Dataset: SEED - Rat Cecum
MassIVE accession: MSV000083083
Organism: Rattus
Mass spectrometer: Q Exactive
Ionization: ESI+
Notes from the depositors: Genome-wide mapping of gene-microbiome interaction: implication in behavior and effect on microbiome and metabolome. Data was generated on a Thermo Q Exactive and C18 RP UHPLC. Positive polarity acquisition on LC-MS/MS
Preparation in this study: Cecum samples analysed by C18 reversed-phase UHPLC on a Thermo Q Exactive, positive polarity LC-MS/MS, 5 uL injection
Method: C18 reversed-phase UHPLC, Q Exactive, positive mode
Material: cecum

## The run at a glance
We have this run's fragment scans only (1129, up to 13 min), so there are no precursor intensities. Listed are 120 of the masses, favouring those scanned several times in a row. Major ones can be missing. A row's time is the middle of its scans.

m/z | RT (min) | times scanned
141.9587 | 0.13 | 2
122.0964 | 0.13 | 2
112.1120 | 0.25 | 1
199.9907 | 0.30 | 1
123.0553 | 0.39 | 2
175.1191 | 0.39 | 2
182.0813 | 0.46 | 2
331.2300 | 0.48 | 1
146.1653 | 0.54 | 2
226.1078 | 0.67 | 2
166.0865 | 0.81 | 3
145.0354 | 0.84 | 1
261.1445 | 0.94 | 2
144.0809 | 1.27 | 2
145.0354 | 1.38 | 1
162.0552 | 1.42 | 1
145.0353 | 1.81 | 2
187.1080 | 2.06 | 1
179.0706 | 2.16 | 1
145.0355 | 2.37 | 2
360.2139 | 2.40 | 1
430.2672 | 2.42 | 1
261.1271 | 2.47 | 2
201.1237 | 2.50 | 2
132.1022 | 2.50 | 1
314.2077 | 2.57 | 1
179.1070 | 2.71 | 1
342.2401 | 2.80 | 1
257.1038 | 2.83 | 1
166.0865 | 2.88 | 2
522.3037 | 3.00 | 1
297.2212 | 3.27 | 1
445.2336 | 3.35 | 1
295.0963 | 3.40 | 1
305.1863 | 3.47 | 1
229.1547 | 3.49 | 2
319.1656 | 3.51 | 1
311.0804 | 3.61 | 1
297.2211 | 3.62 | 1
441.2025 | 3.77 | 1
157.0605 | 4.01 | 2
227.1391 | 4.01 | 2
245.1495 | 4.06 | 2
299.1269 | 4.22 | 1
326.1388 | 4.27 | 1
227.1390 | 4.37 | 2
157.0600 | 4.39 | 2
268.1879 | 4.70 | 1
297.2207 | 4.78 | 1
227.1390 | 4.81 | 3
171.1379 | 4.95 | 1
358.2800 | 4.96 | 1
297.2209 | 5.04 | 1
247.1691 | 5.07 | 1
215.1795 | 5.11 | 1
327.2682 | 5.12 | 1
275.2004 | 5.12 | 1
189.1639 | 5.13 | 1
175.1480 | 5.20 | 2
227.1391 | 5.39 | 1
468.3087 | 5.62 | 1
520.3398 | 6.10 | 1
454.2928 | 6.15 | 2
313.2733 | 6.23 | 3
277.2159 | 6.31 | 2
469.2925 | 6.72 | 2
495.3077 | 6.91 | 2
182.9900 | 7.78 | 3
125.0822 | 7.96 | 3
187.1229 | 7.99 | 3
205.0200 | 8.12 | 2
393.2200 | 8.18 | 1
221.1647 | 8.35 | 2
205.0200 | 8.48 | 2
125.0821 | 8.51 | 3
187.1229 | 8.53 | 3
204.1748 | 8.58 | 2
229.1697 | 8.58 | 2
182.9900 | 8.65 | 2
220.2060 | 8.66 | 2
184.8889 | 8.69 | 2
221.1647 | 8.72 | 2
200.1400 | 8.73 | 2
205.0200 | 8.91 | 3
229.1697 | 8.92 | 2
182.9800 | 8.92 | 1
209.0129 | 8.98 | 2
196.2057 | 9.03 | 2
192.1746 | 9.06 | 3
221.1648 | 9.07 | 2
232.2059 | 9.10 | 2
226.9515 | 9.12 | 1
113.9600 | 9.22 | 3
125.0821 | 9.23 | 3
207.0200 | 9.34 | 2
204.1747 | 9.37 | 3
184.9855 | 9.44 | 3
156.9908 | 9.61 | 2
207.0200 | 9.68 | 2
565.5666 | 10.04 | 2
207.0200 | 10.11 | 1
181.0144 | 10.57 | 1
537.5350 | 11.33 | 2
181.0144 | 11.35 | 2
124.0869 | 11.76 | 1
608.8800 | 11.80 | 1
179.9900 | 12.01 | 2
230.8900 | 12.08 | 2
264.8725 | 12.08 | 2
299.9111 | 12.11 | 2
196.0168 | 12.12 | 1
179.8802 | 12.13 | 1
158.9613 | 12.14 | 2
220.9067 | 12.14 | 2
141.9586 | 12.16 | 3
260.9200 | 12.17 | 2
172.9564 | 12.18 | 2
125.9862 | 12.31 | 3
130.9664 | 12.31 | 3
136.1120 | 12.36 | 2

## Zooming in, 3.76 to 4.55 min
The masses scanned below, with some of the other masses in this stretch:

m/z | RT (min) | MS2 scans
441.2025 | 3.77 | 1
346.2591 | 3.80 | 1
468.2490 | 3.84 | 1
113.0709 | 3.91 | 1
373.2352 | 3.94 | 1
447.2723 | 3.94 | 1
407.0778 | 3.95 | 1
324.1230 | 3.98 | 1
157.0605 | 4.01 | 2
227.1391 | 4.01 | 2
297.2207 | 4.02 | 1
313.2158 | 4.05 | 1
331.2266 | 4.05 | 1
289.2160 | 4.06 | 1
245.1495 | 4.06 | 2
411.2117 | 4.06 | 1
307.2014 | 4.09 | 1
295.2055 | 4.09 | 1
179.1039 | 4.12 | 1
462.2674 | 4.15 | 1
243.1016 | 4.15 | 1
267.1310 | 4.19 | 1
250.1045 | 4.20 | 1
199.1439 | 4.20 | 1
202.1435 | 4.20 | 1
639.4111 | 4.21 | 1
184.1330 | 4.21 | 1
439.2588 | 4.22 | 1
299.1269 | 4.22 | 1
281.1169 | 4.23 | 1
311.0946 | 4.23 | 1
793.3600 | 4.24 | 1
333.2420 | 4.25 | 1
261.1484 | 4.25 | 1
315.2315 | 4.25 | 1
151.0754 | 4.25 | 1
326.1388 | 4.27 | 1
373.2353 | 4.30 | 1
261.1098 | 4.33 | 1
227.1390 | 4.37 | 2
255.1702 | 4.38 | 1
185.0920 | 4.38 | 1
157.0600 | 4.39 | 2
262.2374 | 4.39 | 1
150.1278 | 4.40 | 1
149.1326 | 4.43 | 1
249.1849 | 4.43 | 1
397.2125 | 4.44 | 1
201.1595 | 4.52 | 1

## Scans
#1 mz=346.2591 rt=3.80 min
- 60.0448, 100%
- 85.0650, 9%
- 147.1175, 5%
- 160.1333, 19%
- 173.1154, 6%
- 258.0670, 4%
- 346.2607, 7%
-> Ion formula probably C18H36NO5+. This scan alone may not settle the call. (p = 0.84).
Assigned peaks: 346.2607: C18H36NO5+ precursor | 160.1333: C8H18NO2+ | 147.1175: C11H15+ | 85.0650: C5H9O+ | 60.0448: C2H6NO+

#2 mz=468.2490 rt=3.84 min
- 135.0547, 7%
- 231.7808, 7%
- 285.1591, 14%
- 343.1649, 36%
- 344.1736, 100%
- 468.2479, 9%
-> Candidate ion formulas, none certain: C26H34N3O5+, score 0.54. Top candidate: [M+H]+ of C26H33N3O5. Under C26H34N3O5+: assigned ions: 343.1649 C19H23N2O4+, 285.1591 C17H21N2O2+, 135.0547 C7H7N2O+.

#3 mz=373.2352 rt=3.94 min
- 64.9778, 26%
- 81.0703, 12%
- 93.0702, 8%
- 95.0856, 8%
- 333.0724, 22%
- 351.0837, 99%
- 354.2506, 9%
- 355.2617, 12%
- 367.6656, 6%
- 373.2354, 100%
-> Ion formula probably C21H34NaO4+. This scan alone may not settle the call. Some main peaks are unassigned, so the spectrum may be mixed.

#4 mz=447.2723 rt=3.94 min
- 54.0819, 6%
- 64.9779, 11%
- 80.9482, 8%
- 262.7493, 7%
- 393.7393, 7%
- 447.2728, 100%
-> Ion formula probably C24H40NaO6+.

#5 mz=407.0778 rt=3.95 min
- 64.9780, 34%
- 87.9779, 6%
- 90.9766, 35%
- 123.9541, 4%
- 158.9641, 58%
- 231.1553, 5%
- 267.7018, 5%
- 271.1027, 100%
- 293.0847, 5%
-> Reads as inorganic or metal-containing ion. (p = 0.80)

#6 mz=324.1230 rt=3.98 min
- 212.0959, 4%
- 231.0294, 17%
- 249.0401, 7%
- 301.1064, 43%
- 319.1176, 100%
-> Ion formula probably C19H18NO4+. This ion alone may not settle the call. Some main peaks are unassigned, so the spectrum may be mixed.

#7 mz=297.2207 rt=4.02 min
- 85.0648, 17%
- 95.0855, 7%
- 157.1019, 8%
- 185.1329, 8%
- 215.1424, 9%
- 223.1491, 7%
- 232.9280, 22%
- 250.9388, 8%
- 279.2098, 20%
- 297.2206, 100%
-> Ion formula C21H29O+; adduct and structure open. (p = 0.96). Class: Steroids and steroid derivatives.
Possible structures (probability): 0.26 7-Dehydropregnenolone, CC(=O)C1CCC2C3=CC=C4CC(O)CCC4(C)C3CCC12C as [M+H-H2O]+ | 0.18 CC(=O)C1CCC2C3=CC=C4C=CCCC4(C)C3CCC12C as [M+H]+ | 0.56 something else
Assigned peaks: 297.2206: C21H29O+ precursor | 279.2098: C21H27+ loss of H2O | 223.1491: C17H19+ loss of C4H10O | 215.1424: C15H19O+ loss of C6H10 | 185.1329: C14H17+ | 157.1019: C12H13+ | 95.0855: C7H11+ | 85.0648: C5H9O+

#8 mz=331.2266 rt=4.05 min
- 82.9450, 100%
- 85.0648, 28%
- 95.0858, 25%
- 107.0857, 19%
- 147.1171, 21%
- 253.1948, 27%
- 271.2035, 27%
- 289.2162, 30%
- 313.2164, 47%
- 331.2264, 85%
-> Ion formula C21H31O3+; adduct and structure open. (p = 1.00).
Possible structures for C21H30O3 [M+H]+ (probability): 0.07 4beta,5beta-Epoxypregnane-3,20-dione, CC(=O)C1CCC2C3CCC45OC4C(=O)CCC5(C)C3CCC12C | 0.03 CC(=O)C1CCC2C3CC(=O)C4CC(=O)CCC4(C)C3CCC12C | 0.90 something else
Assigned peaks: 331.2264: C21H31O3+ precursor | 313.2164: C21H29O2+ loss of H2O | 289.2162: C19H29O2+ loss of C2H2O | 253.1948: C19H25+ loss of C2H6O3 | 147.1171: C11H15+ | 107.0857: C8H11+ | 95.0858: C7H11+ | 85.0648: C5H9O+

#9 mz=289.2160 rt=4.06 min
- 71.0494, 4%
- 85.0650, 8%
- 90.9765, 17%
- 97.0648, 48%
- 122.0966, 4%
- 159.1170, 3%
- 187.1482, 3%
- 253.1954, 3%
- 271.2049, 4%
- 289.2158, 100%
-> C19H29O2+; most likely C19H28O2 as [M+H]+. No structure assigned. (p = 0.80). Class: Steroids and steroid derivatives.
Possible structures for C19H28O2 [M+H]+ (probability): 0.11 CC(=O)C1(C)CCC2C(CCC3=CC(=O)CCC32C)C1C | 0.07 17beta-hydroxy-5-androsten-3-one, CC12CCC(=O)CC1=CCC1C2CCC2(C)C(O)CCC12 | 0.04 Benorterone, CC12CCC(=O)C=C1CC1C2CCC2(C)C1CCC2(C)O | 0.78 something else
Assigned peaks: 289.2158: C19H29O2+ precursor | 271.2049: C19H27O+ loss of H2O | 253.1954: C19H25+ loss of 2 H2O | 187.1482: C14H19+ | 159.1170: C12H15+ | 97.0648: C6H9O+ | 85.0650: C5H9O+ | 71.0494: C4H7O+

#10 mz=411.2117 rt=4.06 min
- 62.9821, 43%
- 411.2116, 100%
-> Ion formula probably C24H31N2O2S+. This scan alone may not settle the call.

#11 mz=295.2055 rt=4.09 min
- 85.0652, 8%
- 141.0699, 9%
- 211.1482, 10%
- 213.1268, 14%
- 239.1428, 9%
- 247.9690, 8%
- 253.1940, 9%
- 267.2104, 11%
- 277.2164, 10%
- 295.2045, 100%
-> Ion formula C21H27O+; adduct and structure open. This scan alone may not settle the call. (p = 0.95).
Assigned peaks: 295.2045: C21H27O+ precursor | 267.2104: C20H27+ loss of CO | 239.1428: C17H19O+ loss of C4H8 | 213.1268: C15H17O+ loss of C6H10 | 211.1482: C16H19+ loss of C5H8O | 141.0699: C11H9+ | 85.0652: C5H9O+

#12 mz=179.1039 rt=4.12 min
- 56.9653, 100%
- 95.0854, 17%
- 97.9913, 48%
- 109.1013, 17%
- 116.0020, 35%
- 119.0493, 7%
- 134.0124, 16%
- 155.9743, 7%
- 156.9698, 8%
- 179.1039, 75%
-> Small ions: 109.1013 C8H13+, 95.0854 C7H11+.

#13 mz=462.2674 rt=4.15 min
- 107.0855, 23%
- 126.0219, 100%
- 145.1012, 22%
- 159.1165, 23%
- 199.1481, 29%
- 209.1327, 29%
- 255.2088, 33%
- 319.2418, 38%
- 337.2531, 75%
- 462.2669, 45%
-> Ion formula probably C26H40NO4S+. (p = 0.64).
Assigned peaks: 462.2669: C26H40NO4S+ precursor | 337.2531: C24H33O+ | 319.2418: C24H31+ | 209.1327: C16H17+ | 199.1481: C15H19+ | 159.1165: C12H15+ | 145.1012: C11H13+ | 126.0219: C2H8NO3S+ | 107.0855: C8H11+

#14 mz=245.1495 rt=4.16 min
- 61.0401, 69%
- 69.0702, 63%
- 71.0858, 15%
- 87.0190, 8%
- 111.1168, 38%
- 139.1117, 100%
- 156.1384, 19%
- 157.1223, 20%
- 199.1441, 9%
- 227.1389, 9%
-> [M+H]+ of C11H20N2O4; best candidate, uncertain: 2-(carbamoylcarbamoyl)-2-ethyl-3-methylhexanoic acid, CCCC(C)C(CC)(C(=O)O)C(=O)NC(N)=O. (p = 0.67). Class: Carboxylic acids and derivatives.
Possible structures for C11H20N2O4 [M+H]+ (probability): 0.67 2-(carbamoylcarbamoyl)-2-ethyl-3-methylhexanoic acid, CCCC(C)C(CC)(C(=O)O)C(=O)NC(N)=O | 0.33 something else
Assigned peaks: 227.1389: C11H19N2O3+ loss of H2O | 199.1441: C10H19N2O2+ loss of CH2O2 | 157.1223: C9H17O2+ loss of C2H4N2O2 | 156.1384: C9H18NO+ loss of C2H3NO3 | 139.1117: C9H15O+ | 111.1168: C8H15+ | 87.0190: C2H3N2O2+ | 71.0858: C5H11+ | 69.0702: C5H9+

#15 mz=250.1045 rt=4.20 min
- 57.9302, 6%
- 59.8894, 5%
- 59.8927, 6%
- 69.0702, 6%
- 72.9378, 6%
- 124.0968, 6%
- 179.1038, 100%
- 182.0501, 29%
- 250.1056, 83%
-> Ion formula probably C11H17NNaO4+. This ion alone may not settle the call. (p = 0.77).
Assigned peaks: 250.1056: C11H17NNaO4+ precursor | 179.1038: C9H16NaO2+ loss of C2HNO2 | 69.0702: C5H9+

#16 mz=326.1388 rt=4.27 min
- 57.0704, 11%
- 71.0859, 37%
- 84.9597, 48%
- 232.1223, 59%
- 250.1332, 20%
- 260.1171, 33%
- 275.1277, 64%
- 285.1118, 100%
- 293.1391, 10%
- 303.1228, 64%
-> Small ions: 71.0859 C5H11+, 57.0704 C4H9+.

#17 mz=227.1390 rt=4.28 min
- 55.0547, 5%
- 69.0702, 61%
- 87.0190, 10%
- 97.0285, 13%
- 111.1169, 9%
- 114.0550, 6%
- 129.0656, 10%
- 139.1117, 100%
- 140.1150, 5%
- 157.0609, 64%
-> [M+H]+ of C11H18N2O3, probably pentobarbital, CCCC(C)C1(CC)C(=O)NC(=O)NC1=O. (p = 0.79).
Possible structures for C11H18N2O3 [M+H]+ (probability): 0.79 pentobarbital, CCCC(C)C1(CC)C(=O)NC(=O)NC1=O | 0.04 5-ethyl-5-pentan-3-yl-1,3-diazinane-2,4,6-trione, CCC(CC)C1(CC)C(=O)NC(=O)NC1=O | 0.03 Amobarbital, CCC1(CCC(C)C)C(=O)N=C(O)NC1=O | 0.14 something else
Assigned peaks: 157.0609: C6H9N2O3+ (piece *C1(CC)C(=O)NC(=O)NC1=O) | 139.1117: C9H15O+ loss of C2H4N2O2 | 129.0656: C5H9N2O2+ loss of C6H10O | 114.0550: C5H8NO2+ | 111.1169: C8H15+ | 97.0285: C5H5O2+ | 87.0190: C2H3N2O2+ | 69.0702: C5H9+ | 55.0547: C4H7+

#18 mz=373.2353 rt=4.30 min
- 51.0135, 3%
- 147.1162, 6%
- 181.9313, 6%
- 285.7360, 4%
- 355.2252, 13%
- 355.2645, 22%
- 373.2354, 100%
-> Ion formula probably C21H34NaO4+.

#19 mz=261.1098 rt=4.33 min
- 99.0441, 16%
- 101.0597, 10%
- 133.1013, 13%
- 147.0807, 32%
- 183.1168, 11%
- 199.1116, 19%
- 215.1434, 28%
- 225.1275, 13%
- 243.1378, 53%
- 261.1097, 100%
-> Ion formula probably C13H18NaO4+. This scan alone may not settle the call.

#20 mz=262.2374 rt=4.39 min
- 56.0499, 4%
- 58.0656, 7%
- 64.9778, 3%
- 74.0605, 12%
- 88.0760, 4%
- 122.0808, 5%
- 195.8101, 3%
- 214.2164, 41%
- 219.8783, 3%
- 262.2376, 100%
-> Tentatively N,N-bis(2-hydroxyethyl)decan-1-amine oxide, CCCCCCCCCC[N+]([O-])(CCO)CCO or a related isomer (C14H31NO3, [M+H]+). (p = 0.63).
Assigned peaks: 262.2376: C14H32NO3+ precursor | 214.2164: C13H28NO+ loss of CH4O2 | 122.0808: C4H12NO3+ | 88.0760: C4H10NO+ | 74.0605: C3H8NO+ | 58.0656: C3H8N+ | 56.0499: C3H6N+

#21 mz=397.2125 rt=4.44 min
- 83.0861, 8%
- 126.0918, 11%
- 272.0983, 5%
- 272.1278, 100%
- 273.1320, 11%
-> Ion formula probably C23H29N2O4+. (p = 0.67).
Assigned peaks: 272.1278: C16H18NO3+ | 126.0918: C7H12NO+ | 83.0861: C6H11+

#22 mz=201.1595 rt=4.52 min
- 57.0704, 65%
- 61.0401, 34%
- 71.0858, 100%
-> C10H21N2O2+; most likely C10H20N2O2 as [M+H]+. No structure assigned. (p = 0.89).
Assigned peaks: 71.0858: C5H11+ | 57.0704: C4H9+

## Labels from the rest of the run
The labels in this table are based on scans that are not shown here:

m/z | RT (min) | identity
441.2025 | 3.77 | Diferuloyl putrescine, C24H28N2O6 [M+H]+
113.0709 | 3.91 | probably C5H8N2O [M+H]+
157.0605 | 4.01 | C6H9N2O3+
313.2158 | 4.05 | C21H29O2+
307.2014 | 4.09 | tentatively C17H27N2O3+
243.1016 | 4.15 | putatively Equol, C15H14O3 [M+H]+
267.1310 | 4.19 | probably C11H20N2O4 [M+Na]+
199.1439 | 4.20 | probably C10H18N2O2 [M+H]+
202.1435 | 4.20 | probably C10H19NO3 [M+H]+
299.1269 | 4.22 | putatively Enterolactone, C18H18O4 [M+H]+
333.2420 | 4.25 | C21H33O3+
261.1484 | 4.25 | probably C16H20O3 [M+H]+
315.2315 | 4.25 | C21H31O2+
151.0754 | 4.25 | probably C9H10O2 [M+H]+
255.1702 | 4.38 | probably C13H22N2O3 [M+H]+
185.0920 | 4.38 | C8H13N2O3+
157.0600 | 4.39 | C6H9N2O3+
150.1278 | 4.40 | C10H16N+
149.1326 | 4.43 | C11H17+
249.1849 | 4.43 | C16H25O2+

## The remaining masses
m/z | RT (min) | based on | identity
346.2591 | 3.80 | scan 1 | tentatively C18H36NO5+
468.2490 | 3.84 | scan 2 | unlabelled
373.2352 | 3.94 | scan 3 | tentatively C21H34NaO4+ (the spectrum may be mixed)
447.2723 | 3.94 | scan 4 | tentatively C24H40NaO6+
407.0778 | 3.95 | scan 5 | probably an inorganic or metal-containing ion
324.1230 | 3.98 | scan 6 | tentatively C19H18NO4+ (the spectrum may be mixed)
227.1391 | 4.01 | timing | probably [M+H-H2O]+ of the molecule that gives 245.1495 (C11H20N2O4)
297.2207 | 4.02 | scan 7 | C21H29O+
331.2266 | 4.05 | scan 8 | C21H31O3+
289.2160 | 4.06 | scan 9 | probably C19H28O2 [M+H]+
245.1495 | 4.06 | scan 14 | tentatively 2-(carbamoylcarbamoyl)-2-ethyl-3-methylhexanoic acid, C11H20N2O4 [M+H]+
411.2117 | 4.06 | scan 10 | tentatively C24H31N2O2S+
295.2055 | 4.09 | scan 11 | probably C21H27O+
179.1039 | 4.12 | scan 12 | unlabelled
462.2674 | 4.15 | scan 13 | tentatively C26H40NO4S+
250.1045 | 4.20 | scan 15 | tentatively C11H17NNaO4+
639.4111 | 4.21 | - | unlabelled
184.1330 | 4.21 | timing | probably [M+H-H2O]+ of the molecule that gives 202.1435 (C10H19NO3)
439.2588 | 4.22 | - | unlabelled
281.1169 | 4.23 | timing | probably [M+H-H2O]+ of the molecule that gives 299.1269 (putatively Enterolactone)
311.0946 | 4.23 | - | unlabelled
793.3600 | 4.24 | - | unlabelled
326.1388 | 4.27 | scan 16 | unlabelled
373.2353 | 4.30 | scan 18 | tentatively C21H34NaO4+
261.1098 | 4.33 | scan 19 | tentatively C13H18NaO4+
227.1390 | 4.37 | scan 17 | likely pentobarbital, C11H18N2O3 [M+H]+
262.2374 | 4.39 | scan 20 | tentatively N,N-bis(2-hydroxyethyl)decan-1-amine oxide or an isomer, C14H31NO3 [M+H]+, usually a lab contaminant
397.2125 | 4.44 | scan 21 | tentatively C23H29N2O4+
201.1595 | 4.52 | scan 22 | probably C10H20N2O2 [M+H]+

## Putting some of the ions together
- At 4.06 min, 2 masses probably come from one molecule, tentatively 2-(carbamoylcarbamoyl)-2-ethyl-3-methylhexanoic acid (C11H20N2O4): 245.1495 [M+H]+ and 227.1391 [M+H-H2O]+.
- At 4.20 min, 2 masses probably come from one molecule, C10H19NO3: 202.1435 [M+H]+ and 184.1330 [M+H-H2O]+.
- At 4.22 min, 2 masses probably come from one molecule, putatively Enterolactone (C18H18O4): 299.1269 [M+H]+ and 281.1169 [M+H-H2O]+.